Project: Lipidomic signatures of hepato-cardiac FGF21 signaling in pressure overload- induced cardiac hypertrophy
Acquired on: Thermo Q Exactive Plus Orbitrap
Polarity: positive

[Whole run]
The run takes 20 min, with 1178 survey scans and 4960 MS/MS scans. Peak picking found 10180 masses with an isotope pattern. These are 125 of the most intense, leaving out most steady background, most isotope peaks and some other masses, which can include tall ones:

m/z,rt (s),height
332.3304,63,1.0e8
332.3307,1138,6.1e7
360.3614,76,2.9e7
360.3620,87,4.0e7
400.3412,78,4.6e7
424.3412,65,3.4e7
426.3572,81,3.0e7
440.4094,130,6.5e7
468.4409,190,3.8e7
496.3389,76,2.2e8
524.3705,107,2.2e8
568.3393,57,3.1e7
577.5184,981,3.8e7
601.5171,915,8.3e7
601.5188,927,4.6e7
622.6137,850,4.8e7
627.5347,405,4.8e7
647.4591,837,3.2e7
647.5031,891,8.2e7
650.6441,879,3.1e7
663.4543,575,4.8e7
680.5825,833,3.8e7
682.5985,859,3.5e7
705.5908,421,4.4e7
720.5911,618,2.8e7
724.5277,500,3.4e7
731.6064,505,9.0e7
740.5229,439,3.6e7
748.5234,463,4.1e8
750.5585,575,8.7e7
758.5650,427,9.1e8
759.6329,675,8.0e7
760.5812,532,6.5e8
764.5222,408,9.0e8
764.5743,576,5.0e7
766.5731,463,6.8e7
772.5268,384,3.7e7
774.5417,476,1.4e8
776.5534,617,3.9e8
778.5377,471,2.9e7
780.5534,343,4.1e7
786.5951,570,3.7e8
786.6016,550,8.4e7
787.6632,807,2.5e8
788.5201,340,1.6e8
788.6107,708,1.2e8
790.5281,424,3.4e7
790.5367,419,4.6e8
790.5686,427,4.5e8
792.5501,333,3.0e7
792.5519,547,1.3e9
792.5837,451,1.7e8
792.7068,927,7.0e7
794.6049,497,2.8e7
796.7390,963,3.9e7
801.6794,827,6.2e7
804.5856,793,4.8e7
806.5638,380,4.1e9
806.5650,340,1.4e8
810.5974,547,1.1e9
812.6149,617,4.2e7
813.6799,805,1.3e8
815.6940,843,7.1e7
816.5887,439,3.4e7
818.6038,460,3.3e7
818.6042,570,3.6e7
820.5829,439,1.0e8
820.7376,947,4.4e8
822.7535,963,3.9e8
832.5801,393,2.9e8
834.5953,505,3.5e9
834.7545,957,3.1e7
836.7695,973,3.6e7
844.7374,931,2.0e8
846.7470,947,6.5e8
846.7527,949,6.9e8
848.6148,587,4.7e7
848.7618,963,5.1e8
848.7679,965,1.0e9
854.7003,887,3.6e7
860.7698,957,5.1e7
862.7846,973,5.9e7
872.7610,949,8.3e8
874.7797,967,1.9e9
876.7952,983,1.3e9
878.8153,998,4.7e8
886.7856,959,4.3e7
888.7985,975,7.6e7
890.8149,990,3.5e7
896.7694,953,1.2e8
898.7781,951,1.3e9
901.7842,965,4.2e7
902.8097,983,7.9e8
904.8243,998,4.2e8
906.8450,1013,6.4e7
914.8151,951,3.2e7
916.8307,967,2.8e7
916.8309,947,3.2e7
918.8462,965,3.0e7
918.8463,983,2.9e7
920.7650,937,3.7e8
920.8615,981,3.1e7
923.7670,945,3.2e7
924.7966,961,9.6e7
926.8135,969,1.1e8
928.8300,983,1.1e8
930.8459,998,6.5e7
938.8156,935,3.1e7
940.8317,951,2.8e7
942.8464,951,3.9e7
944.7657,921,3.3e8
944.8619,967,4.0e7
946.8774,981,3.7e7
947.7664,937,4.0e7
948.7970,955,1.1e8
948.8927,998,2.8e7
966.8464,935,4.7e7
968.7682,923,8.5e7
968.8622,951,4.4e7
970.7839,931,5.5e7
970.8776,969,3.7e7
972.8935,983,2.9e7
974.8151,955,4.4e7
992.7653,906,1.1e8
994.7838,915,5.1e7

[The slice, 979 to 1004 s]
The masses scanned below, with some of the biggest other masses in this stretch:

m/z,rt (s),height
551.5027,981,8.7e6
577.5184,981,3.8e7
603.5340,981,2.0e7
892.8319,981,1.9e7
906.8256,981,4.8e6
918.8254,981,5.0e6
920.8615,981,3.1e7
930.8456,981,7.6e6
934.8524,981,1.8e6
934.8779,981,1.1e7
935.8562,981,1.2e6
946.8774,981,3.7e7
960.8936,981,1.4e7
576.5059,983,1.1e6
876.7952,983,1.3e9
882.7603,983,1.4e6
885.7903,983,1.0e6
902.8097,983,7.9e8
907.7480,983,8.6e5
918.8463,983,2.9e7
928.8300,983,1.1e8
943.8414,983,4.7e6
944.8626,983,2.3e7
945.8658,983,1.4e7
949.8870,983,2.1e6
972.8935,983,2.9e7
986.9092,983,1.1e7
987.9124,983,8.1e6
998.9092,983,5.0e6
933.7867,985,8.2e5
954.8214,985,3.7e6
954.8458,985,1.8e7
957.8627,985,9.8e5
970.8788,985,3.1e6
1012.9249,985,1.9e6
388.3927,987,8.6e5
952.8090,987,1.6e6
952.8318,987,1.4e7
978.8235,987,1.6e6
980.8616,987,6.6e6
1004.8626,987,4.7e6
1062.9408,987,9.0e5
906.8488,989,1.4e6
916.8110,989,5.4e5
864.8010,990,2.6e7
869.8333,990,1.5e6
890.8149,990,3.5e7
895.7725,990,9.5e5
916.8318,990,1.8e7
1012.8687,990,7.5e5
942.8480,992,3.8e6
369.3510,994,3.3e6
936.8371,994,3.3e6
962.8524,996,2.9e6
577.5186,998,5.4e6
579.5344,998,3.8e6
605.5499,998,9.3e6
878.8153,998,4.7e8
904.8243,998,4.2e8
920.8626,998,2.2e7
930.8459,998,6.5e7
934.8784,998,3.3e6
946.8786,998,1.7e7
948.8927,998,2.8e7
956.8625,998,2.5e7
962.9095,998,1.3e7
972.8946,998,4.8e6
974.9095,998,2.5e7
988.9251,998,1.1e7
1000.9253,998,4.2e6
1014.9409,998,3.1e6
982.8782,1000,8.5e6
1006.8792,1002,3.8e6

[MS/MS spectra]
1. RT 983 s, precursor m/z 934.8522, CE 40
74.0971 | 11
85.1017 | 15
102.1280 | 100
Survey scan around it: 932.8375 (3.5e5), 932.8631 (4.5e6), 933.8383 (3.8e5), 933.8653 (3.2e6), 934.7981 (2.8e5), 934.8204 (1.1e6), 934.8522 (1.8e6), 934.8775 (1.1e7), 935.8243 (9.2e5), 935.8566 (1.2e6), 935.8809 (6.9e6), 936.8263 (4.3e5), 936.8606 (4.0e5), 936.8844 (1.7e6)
By mass alone: 102.1280 C6H16N+, 85.1017 C6H13+, 74.0971 C4H12N+. Formula: undetermined. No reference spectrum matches. The spectrum may be mixed.

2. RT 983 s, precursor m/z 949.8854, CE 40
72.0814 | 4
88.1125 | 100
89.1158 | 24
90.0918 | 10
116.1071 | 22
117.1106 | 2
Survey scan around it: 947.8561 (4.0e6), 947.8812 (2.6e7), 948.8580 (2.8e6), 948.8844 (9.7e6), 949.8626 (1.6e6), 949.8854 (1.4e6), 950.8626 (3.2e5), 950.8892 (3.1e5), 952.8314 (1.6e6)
Tentative composition C59H117N2O6+. Another ion of the same compound would help confirm this. (p = 0.82) The spectrum may be mixed.
Peak assignments: 116.1071 C6H14NO+; 90.0918 C4H12NO+; 88.1125 C5H14N+

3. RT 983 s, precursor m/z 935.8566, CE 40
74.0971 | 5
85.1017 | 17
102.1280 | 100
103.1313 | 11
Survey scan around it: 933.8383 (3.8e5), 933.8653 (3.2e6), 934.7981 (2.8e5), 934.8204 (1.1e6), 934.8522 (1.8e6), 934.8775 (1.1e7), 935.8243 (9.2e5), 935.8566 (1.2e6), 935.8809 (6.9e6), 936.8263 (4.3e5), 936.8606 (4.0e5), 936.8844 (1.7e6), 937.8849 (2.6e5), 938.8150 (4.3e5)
By mass alone: 102.1280 C6H16N+, 85.1017 C6H13+, 74.0971 C4H12N+. Formula: undetermined. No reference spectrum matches. The spectrum may be mixed.

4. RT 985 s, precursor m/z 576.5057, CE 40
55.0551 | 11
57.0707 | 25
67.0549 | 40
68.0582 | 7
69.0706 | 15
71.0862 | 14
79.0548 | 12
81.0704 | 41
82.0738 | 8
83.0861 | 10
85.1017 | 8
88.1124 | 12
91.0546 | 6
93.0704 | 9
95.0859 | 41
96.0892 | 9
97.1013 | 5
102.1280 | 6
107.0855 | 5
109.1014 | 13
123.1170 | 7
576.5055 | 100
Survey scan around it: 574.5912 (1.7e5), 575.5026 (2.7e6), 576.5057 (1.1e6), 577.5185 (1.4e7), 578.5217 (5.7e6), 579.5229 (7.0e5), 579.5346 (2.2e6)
By mass alone: 123.1170 C9H15+, 109.1014 C8H13+, 107.0855 C8H11+, 102.1280 C6H16N+, 97.1013 C7H13+, 95.0859 C7H11+, 93.0704 C7H9+, 91.0546 C7H7+, 88.1124 C5H14N+, 85.1017 C6H13+, 83.0861 C6H11+, 81.0704 C6H9+, 79.0548 C6H7+, 71.0862 C5H11+, 69.0706 C5H9+, 67.0549 C5H7+, 57.0707 C4H9+, 55.0551 C4H7+. Formula: undetermined. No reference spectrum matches.

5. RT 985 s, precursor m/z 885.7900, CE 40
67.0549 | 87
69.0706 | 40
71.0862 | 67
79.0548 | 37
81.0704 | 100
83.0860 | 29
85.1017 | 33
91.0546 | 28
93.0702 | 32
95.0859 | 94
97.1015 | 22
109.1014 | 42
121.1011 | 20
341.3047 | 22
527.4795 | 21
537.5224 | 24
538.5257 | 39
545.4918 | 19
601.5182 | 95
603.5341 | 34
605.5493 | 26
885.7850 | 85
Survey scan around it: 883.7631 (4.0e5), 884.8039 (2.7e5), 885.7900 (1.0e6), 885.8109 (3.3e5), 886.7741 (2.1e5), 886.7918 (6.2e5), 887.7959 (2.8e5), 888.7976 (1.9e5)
By mass alone: 121.1011 C9H13+, 109.1014 C8H13+, 97.1015 C7H13+, 95.0859 C7H11+, 93.0702 C7H9+, 91.0546 C7H7+, 85.1017 C6H13+, 83.0860 C6H11+, 81.0704 C6H9+, 79.0548 C6H7+, 71.0862 C5H11+, 69.0706 C5H9+, 67.0549 C5H7+. Formula: undetermined. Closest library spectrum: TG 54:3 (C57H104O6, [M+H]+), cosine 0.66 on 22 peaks; too weak to name it.

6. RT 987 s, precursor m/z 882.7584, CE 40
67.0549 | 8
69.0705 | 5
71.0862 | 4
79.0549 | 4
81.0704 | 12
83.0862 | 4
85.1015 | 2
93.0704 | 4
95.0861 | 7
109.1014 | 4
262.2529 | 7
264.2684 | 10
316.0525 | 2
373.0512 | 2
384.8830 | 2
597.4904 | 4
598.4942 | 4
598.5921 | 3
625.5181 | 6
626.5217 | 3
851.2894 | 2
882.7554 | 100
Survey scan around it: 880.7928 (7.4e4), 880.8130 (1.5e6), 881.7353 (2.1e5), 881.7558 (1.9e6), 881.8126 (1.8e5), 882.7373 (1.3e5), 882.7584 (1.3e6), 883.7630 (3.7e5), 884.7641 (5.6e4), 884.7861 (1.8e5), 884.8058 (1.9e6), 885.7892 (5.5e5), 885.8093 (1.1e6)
Tentative composition C55H102NaO6+.

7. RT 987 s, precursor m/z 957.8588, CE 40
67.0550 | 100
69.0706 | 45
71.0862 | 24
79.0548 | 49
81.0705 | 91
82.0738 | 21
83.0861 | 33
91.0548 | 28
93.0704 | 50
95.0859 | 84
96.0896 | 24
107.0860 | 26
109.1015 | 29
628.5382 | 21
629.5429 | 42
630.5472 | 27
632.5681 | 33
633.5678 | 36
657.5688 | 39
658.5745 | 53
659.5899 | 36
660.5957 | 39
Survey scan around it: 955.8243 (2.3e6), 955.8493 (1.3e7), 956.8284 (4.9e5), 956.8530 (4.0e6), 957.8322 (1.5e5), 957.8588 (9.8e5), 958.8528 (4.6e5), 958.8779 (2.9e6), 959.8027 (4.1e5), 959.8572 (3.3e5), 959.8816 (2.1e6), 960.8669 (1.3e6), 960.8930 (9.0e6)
Tentative composition C60H113N2O6+. Another ion of the same compound would help confirm this. (p = 0.79).
Peak assignments: 660.5957 C42H78NO4+; 659.5899 C42H77NO4+•; 657.5688 C42H75NO4+•; 633.5678 C40H75NO4+•; 630.5472 C40H72NO4+; 629.5429 C40H71NO4+•; 109.1015 C8H13+; 107.0860 C8H11+; 95.0859 C7H11+; 93.0704 C7H9+; 91.0548 C7H7+; 83.0861 C6H11+; 81.0705 C6H9+; 79.0548 C6H7+; 71.0862 C5H11+; 69.0706 C5H9+; 67.0550 C5H7+

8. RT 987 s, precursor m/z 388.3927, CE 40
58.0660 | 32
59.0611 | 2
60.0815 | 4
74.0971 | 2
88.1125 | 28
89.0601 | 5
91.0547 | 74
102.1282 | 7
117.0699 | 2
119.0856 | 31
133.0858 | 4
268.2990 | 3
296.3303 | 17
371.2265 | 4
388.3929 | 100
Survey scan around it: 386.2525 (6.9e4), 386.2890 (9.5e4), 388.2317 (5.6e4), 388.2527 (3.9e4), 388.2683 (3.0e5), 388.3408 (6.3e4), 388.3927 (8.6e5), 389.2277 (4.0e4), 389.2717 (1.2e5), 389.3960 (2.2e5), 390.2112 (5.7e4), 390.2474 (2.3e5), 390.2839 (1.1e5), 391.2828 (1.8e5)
Likely N-Benzyldimethylstearyl ammonium, CCCCCCCCCCCCCCCCCC[N+](C)(C)Cc1ccccc1 or a close isomer (C27H50N, [M]+). (p = 0.80). Class: Benzene and substituted derivatives.
Peak assignments: 388.3929 C27H50N+ precursor; 296.3303 C20H42N+ (C7H8 lost); 119.0856 C9H11+; 102.1282 C6H16N+; 91.0547 C7H7+; 88.1125 C5H14N+; 60.0815 C3H10N+; 58.0660 C3H8N+

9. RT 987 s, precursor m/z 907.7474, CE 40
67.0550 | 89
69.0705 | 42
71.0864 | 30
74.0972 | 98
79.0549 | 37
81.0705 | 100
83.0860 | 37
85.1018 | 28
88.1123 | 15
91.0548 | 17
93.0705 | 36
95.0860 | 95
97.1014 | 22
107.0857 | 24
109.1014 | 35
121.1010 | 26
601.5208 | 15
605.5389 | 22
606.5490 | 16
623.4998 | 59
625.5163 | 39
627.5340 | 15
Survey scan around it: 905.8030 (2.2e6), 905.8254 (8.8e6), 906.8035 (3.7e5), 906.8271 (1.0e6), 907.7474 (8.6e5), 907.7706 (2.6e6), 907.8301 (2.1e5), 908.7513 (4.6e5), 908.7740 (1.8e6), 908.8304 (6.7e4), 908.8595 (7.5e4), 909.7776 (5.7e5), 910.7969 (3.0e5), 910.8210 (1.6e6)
Tentative composition C57H104KO5+. The spectrum may be mixed.
Peak assignments: 627.5340 C41H71O4+; 625.5163 C36H74KO5+; 623.4998 C36H72KO5+; 606.5490 C41H75K+•; 601.5208 C39H69O4+; 121.1010 C9H13+; 109.1014 C8H13+; 107.0857 C8H11+; 97.1014 C7H13+; 95.0860 C7H11+; 93.0705 C7H9+; 91.0548 C7H7+; 85.1018 C6H13+; 83.0860 C6H11+; 81.0705 C6H9+; 79.0549 C6H7+; 71.0864 C5H11+; 69.0705 C5H9+; 67.0550 C5H7+

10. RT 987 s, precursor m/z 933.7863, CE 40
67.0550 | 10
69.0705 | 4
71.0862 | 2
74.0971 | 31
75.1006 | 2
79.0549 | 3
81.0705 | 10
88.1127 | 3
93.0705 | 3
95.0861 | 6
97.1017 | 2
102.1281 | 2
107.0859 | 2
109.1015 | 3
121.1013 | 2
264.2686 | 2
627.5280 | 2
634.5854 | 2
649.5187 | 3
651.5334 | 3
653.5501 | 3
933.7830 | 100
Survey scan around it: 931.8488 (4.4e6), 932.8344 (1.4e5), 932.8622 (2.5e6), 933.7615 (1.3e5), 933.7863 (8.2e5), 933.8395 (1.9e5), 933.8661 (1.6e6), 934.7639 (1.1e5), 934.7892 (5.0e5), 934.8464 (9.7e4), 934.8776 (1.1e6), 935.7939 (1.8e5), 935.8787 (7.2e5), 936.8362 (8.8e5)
By mass alone: 121.1013 C9H13+, 109.1015 C8H13+, 107.0859 C8H11+, 102.1281 C6H16N+, 97.1017 C7H13+, 95.0861 C7H11+, 93.0705 C7H9+, 88.1127 C5H14N+, 81.0705 C6H9+, 79.0549 C6H7+, 74.0971 C4H12N+, 71.0862 C5H11+, 69.0705 C5H9+, 67.0550 C5H7+. Formula: undetermined. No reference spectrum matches. The spectrum may be mixed.

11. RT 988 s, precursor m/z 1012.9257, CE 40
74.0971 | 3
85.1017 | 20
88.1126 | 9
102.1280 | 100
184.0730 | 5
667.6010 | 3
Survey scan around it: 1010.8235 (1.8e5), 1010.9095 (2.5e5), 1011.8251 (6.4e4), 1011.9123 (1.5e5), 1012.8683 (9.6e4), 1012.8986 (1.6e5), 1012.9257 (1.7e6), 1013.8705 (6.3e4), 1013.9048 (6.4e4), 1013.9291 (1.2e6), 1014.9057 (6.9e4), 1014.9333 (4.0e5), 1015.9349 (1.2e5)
Composition C65H122NO6+; not identified further. (p = 0.94). Class: Glycerolipids.
Peak assignments: 85.1017 C6H13+

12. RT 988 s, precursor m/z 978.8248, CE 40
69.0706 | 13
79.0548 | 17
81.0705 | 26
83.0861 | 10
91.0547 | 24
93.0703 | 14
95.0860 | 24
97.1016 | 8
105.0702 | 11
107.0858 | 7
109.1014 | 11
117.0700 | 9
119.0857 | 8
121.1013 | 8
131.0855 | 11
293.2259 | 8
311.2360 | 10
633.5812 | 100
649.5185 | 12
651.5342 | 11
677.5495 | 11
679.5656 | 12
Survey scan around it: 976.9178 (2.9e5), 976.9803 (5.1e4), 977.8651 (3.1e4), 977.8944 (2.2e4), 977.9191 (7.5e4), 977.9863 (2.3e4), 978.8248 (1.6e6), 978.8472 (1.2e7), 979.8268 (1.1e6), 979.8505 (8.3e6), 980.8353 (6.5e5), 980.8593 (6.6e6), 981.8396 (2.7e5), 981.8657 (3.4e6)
By mass alone: 131.0855 C10H11+, 121.1013 C9H13+, 119.0857 C9H11+, 117.0700 C9H9+, 109.1014 C8H13+, 107.0858 C8H11+, 105.0702 C8H9+, 97.1016 C7H13+, 95.0860 C7H11+, 93.0703 C7H9+, 91.0547 C7H7+, 83.0861 C6H11+, 81.0705 C6H9+, 79.0548 C6H7+, 69.0706 C5H9+. Formula: undetermined. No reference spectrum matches. The spectrum may be mixed.

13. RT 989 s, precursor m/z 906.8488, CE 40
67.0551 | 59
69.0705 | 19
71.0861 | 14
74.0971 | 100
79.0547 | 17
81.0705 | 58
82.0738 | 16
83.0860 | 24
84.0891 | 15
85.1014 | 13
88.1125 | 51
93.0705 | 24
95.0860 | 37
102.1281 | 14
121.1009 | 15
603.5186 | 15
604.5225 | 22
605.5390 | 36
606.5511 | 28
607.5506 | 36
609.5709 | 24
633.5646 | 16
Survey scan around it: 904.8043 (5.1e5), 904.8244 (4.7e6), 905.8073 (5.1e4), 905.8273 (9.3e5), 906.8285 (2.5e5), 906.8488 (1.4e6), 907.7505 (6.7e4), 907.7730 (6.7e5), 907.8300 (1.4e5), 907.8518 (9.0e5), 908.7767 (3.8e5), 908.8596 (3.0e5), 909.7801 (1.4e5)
Tentative composition C57H112NO6+. (p = 0.80).
Peak assignments: 606.5511 C38H72NO4+; 605.5390 C38H71NO4+•; 121.1009 C9H13+; 95.0860 C7H11+; 93.0705 C7H9+; 85.1014 C6H13+; 83.0860 C6H11+; 81.0705 C6H9+; 79.0547 C6H7+; 71.0861 C5H11+; 69.0705 C5H9+; 67.0551 C5H7+

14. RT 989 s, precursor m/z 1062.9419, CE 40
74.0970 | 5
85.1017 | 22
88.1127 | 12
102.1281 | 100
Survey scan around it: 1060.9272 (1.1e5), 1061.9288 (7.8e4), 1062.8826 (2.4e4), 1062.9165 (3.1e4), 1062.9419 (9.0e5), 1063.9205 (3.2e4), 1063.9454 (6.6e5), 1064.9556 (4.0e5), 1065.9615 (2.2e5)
Tentative composition C69H124NO6+. (p = 0.79).
Peak assignments: 85.1017 C6H13+

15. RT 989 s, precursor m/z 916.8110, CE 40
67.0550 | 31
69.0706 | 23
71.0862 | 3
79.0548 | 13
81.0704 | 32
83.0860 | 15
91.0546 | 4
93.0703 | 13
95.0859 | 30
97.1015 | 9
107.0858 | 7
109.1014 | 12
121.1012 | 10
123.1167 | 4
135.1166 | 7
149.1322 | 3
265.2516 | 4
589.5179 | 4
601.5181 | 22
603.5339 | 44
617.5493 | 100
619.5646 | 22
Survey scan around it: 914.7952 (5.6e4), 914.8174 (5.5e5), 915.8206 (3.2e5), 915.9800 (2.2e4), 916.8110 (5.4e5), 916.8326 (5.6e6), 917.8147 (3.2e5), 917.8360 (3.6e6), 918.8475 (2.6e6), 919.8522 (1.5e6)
Tentative composition C58H108NO6+. What was isolated is the M+2 isotope of that ion. (p = 0.51) The spectrum may be mixed.

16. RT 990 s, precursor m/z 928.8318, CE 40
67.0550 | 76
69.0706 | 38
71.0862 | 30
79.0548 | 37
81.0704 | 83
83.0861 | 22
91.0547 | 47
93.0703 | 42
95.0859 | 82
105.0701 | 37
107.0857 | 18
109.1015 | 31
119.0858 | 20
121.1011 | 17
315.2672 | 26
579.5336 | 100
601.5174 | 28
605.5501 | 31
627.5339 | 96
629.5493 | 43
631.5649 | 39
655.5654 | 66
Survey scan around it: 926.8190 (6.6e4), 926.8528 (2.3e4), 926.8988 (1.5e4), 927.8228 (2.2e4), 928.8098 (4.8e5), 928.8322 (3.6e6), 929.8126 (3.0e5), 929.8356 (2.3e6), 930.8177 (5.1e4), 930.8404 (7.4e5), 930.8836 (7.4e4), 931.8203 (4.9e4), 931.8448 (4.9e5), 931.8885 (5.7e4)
Level 3: TG 56:4 | C59H106O6 | [M+NH4]+.
Peak assignments: 655.5654 C43H75O4+; 631.5649 C41H75O4+; 629.5493 C41H73O4+; 627.5339 C41H71O4+; 605.5501 C39H73O4+; 601.5174 C39H69O4+; 579.5336 C37H71O4+; 121.1011 C9H13+; 119.0858 C9H11+; 109.1015 C8H13+; 107.0857 C8H11+; 105.0701 C8H9+; 95.0859 C7H11+; 93.0703 C7H9+; 91.0547 C7H7+; 83.0861 C6H11+; 81.0704 C6H9+; 79.0548 C6H7+; 71.0862 C5H11+; 69.0706 C5H9+; 67.0550 C5H7+

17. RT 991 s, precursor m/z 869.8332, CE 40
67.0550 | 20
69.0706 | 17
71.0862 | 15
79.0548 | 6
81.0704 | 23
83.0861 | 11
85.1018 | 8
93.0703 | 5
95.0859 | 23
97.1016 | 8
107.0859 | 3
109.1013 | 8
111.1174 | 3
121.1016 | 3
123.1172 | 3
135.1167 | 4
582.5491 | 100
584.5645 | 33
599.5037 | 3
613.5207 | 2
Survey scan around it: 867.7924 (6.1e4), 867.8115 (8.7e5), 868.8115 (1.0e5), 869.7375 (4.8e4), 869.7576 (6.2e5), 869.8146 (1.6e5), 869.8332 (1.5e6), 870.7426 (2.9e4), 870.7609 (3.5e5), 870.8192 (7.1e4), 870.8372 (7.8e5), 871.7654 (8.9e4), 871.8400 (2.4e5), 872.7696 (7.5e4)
By mass alone: 109.1013 C8H13+, 97.1016 C7H13+, 95.0859 C7H11+, 93.0703 C7H9+, 85.1018 C6H13+, 83.0861 C6H11+, 81.0704 C6H9+, 79.0548 C6H7+, 71.0862 C5H11+, 69.0706 C5H9+, 67.0550 C5H7+. Formula: undetermined. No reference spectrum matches.

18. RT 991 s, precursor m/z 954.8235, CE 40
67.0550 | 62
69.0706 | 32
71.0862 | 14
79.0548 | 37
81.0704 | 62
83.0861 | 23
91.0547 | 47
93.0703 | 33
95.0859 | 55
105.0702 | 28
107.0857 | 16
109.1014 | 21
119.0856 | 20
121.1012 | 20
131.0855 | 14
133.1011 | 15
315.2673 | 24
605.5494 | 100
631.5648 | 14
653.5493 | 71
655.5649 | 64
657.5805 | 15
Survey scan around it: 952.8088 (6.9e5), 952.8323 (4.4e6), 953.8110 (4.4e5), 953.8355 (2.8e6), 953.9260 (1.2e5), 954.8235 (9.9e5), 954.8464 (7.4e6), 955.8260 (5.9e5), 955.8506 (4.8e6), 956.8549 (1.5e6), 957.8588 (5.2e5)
By mass alone: 133.1011 C10H13+, 131.0855 C10H11+, 121.1012 C9H13+, 119.0856 C9H11+, 109.1014 C8H13+, 107.0857 C8H11+, 105.0702 C8H9+, 95.0859 C7H11+, 93.0703 C7H9+, 91.0547 C7H7+, 83.0861 C6H11+, 81.0704 C6H9+, 79.0548 C6H7+, 71.0862 C5H11+, 69.0706 C5H9+, 67.0550 C5H7+. Formula: undetermined. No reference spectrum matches. The spectrum may be mixed.

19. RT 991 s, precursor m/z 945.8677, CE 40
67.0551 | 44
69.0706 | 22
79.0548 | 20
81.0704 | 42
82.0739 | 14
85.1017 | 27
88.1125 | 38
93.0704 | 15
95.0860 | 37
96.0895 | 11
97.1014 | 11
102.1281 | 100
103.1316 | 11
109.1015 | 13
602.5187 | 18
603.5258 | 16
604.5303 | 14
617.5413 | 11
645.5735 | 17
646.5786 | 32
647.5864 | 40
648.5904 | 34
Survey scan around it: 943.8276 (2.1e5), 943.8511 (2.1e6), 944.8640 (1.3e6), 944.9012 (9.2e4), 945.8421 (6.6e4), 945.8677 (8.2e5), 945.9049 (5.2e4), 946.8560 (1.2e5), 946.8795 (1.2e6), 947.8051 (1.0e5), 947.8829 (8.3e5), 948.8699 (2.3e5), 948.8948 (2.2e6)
Tentative composition C60H114NO6+. What was isolated is the M+1 isotope of that ion. (p = 0.79)

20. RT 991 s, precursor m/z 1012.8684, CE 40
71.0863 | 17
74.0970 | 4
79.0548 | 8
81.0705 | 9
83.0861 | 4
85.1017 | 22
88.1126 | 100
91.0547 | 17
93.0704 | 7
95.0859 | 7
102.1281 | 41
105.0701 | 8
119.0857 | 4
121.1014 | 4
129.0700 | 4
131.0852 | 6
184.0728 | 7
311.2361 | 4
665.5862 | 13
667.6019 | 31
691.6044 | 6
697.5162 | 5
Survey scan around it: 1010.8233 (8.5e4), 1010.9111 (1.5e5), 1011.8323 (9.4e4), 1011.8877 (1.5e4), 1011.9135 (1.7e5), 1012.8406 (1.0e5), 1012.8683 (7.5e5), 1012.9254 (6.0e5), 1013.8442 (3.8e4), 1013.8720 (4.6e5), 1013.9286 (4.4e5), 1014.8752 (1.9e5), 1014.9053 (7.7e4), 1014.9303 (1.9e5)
Tentative composition C67H114NO5+. Another ion of the same compound would help confirm this. (p = 0.86).
Peak assignments: 691.6044 C47H79O3+; 667.6019 C45H79O3+; 665.5862 C45H77O3+; 131.0852 C10H11+; 121.1014 C9H13+; 119.0857 C9H11+; 105.0701 C8H9+; 102.1281 C6H16N+; 95.0859 C7H11+; 93.0704 C7H9+; 91.0547 C7H7+; 88.1126 C5H14N+; 85.1017 C6H13+; 81.0705 C6H9+; 79.0548 C6H7+; 71.0863 C5H11+

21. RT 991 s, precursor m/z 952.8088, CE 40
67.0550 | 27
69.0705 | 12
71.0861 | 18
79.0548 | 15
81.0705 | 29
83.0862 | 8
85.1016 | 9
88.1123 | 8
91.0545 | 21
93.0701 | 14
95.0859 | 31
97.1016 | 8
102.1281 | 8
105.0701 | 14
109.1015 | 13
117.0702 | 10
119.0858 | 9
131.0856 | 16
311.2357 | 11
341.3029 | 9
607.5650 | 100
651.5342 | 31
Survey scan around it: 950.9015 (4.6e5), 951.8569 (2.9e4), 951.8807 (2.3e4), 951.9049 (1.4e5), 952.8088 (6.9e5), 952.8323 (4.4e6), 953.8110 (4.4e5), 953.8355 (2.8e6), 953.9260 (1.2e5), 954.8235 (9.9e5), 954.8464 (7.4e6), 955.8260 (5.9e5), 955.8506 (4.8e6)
By mass alone: 131.0856 C10H11+, 119.0858 C9H11+, 117.0702 C9H9+, 109.1015 C8H13+, 105.0701 C8H9+, 102.1281 C6H16N+, 97.1016 C7H13+, 95.0859 C7H11+, 93.0701 C7H9+, 91.0545 C7H7+, 88.1123 C5H14N+, 85.1016 C6H13+, 83.0862 C6H11+, 81.0705 C6H9+, 79.0548 C6H7+, 71.0861 C5H11+, 69.0705 C5H9+, 67.0550 C5H7+. Formula: undetermined. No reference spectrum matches. The spectrum may be mixed.

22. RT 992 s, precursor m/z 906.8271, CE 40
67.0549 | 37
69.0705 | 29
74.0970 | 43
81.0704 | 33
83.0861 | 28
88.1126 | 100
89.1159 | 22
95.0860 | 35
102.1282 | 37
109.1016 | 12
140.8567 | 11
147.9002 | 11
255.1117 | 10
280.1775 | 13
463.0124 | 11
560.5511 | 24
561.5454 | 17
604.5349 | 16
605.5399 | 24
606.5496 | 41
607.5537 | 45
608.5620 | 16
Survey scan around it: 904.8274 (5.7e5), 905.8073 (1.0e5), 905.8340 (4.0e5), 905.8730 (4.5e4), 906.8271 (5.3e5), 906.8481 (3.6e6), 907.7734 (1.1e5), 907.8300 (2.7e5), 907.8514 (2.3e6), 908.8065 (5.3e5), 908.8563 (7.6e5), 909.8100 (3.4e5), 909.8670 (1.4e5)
By mass alone: 109.1016 C8H13+, 102.1282 C6H16N+, 95.0860 C7H11+, 88.1126 C5H14N+, 83.0861 C6H11+, 81.0704 C6H9+, 74.0970 C4H12N+, 69.0705 C5H9+, 67.0549 C5H7+. Formula: undetermined. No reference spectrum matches. The spectrum may be mixed.

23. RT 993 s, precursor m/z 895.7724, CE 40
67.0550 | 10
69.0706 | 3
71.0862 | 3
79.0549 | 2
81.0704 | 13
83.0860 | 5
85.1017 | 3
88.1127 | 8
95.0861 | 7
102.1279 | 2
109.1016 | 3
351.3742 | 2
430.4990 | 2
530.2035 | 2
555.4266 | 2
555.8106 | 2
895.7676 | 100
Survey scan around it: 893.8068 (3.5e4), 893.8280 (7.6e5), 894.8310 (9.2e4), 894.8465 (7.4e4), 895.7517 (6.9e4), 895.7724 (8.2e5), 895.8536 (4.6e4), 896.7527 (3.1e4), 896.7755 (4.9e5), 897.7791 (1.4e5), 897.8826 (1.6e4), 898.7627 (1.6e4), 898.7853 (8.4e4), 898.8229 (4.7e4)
By mass alone: 109.1016 C8H13+, 102.1279 C6H16N+, 95.0861 C7H11+, 88.1127 C5H14N+, 85.1017 C6H13+, 83.0860 C6H11+, 81.0704 C6H9+, 79.0549 C6H7+, 71.0862 C5H11+, 69.0706 C5H9+, 67.0550 C5H7+. Formula: undetermined. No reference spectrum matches.

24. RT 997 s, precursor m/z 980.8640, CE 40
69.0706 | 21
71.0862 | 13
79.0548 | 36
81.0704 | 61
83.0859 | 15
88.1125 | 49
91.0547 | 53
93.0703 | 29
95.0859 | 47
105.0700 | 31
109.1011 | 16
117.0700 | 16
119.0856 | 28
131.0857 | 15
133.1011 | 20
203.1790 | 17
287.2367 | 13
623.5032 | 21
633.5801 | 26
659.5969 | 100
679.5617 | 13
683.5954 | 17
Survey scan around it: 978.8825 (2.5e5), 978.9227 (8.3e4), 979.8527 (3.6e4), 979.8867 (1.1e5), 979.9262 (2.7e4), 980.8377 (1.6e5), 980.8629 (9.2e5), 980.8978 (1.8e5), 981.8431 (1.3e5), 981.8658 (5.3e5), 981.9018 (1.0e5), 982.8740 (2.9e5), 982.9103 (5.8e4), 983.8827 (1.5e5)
Composition C63H114NO6+; not identified further. (p = 0.99). Class: Glycerolipids.
Peak assignments: 683.5954 C45H79O4+; 659.5969 C43H79O4+; 633.5801 C41H77O4+; 623.5032 C41H67O4+; 287.2367 C20H31O+; 203.1790 C15H23+; 133.1011 C10H13+; 131.0857 C10H11+; 119.0856 C9H11+; 117.0700 C9H9+; 109.1011 C8H13+; 105.0700 C8H9+; 95.0859 C7H11+; 93.0703 C7H9+; 91.0547 C7H7+; 83.0859 C6H11+; 81.0704 C6H9+; 79.0548 C6H7+; 71.0862 C5H11+; 69.0706 C5H9+

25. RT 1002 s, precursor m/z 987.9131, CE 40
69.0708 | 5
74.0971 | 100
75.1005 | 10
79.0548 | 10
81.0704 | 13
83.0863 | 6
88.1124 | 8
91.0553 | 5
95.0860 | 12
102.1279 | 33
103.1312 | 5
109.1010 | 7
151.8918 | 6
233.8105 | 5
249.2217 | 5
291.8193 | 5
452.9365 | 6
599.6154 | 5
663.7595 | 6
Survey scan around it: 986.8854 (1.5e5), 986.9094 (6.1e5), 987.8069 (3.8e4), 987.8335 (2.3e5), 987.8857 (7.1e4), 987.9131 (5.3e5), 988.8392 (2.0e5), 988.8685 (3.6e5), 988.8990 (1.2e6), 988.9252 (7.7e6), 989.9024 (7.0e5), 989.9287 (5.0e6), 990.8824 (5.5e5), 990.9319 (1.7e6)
Composition C63H120NO6+; not identified further. (p = 0.94) Class: Glycerolipids. What was isolated is the M+1 isotope of that ion.

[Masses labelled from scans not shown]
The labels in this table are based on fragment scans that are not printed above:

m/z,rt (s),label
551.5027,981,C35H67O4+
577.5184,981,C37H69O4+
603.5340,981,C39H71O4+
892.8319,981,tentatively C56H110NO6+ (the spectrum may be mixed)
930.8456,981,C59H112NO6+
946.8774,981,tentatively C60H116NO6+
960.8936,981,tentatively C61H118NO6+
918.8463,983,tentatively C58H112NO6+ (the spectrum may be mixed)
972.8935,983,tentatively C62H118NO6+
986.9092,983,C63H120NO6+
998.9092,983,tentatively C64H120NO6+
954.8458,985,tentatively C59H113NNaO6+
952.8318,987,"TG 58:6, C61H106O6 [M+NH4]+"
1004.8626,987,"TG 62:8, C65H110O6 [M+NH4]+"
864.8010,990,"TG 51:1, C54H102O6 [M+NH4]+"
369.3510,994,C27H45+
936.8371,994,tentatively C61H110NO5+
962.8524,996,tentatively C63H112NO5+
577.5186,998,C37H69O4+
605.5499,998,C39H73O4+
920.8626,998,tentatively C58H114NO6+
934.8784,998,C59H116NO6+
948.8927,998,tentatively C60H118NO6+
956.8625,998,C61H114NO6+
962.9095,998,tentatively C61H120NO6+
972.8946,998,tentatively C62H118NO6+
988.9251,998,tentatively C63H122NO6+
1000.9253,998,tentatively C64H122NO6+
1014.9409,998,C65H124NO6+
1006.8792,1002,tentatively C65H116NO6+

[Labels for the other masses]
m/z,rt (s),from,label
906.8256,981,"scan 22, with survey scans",probably an isotope peak of 902.8097
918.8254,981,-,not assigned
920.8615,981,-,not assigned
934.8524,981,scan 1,not assigned
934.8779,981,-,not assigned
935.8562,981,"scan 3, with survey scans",probably an isotope peak of 934.8524
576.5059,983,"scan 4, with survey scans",probably an isotope peak of 575.5026
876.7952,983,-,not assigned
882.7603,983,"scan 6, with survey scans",probably an isotope peak of 881.7557
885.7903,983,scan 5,not assigned
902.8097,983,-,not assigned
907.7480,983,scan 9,tentatively C57H104KO5+ (the spectrum may be mixed)
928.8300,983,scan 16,"TG 56:4, C59H106O6 [M+NH4]+"
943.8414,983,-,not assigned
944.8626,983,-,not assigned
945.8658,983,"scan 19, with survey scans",probably an isotope peak of 944.8626
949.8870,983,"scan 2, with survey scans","probably an isotope peak of 946.8774, and not the ion that its scan alone suggests"
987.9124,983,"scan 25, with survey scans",probably an isotope peak of 986.9092
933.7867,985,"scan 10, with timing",probably [M+Na]+ of the molecule that gives 928.8300 (TG 56:4)
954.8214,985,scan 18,not assigned
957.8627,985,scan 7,tentatively C60H113N2O6+
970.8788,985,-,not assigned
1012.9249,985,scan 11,C65H122NO6+
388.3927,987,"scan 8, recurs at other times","likely N-Benzyldimethylstearyl ammonium or an isomer, C27H50N [M]+, usually a lab contaminant (perhaps background, or a peak's tail)"
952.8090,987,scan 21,not assigned
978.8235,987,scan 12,not assigned
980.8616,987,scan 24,C63H114NO6+
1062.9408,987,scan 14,tentatively C69H124NO6+
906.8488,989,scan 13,tentatively C57H112NO6+
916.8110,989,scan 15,perhaps an isotope peak of C58H108NO6+
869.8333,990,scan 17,not assigned
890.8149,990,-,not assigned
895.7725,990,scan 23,not assigned
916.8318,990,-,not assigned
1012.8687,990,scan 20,tentatively C67H114NO5+
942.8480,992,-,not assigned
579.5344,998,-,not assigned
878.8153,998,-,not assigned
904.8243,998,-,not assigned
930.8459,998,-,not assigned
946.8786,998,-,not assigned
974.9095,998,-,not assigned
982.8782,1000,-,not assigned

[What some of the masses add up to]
- At 983 s, 2 masses probably come from one molecule, TG 56:4 (C59H106O6): 928.8300 [M+NH4]+ and 933.7867 [M+Na]+.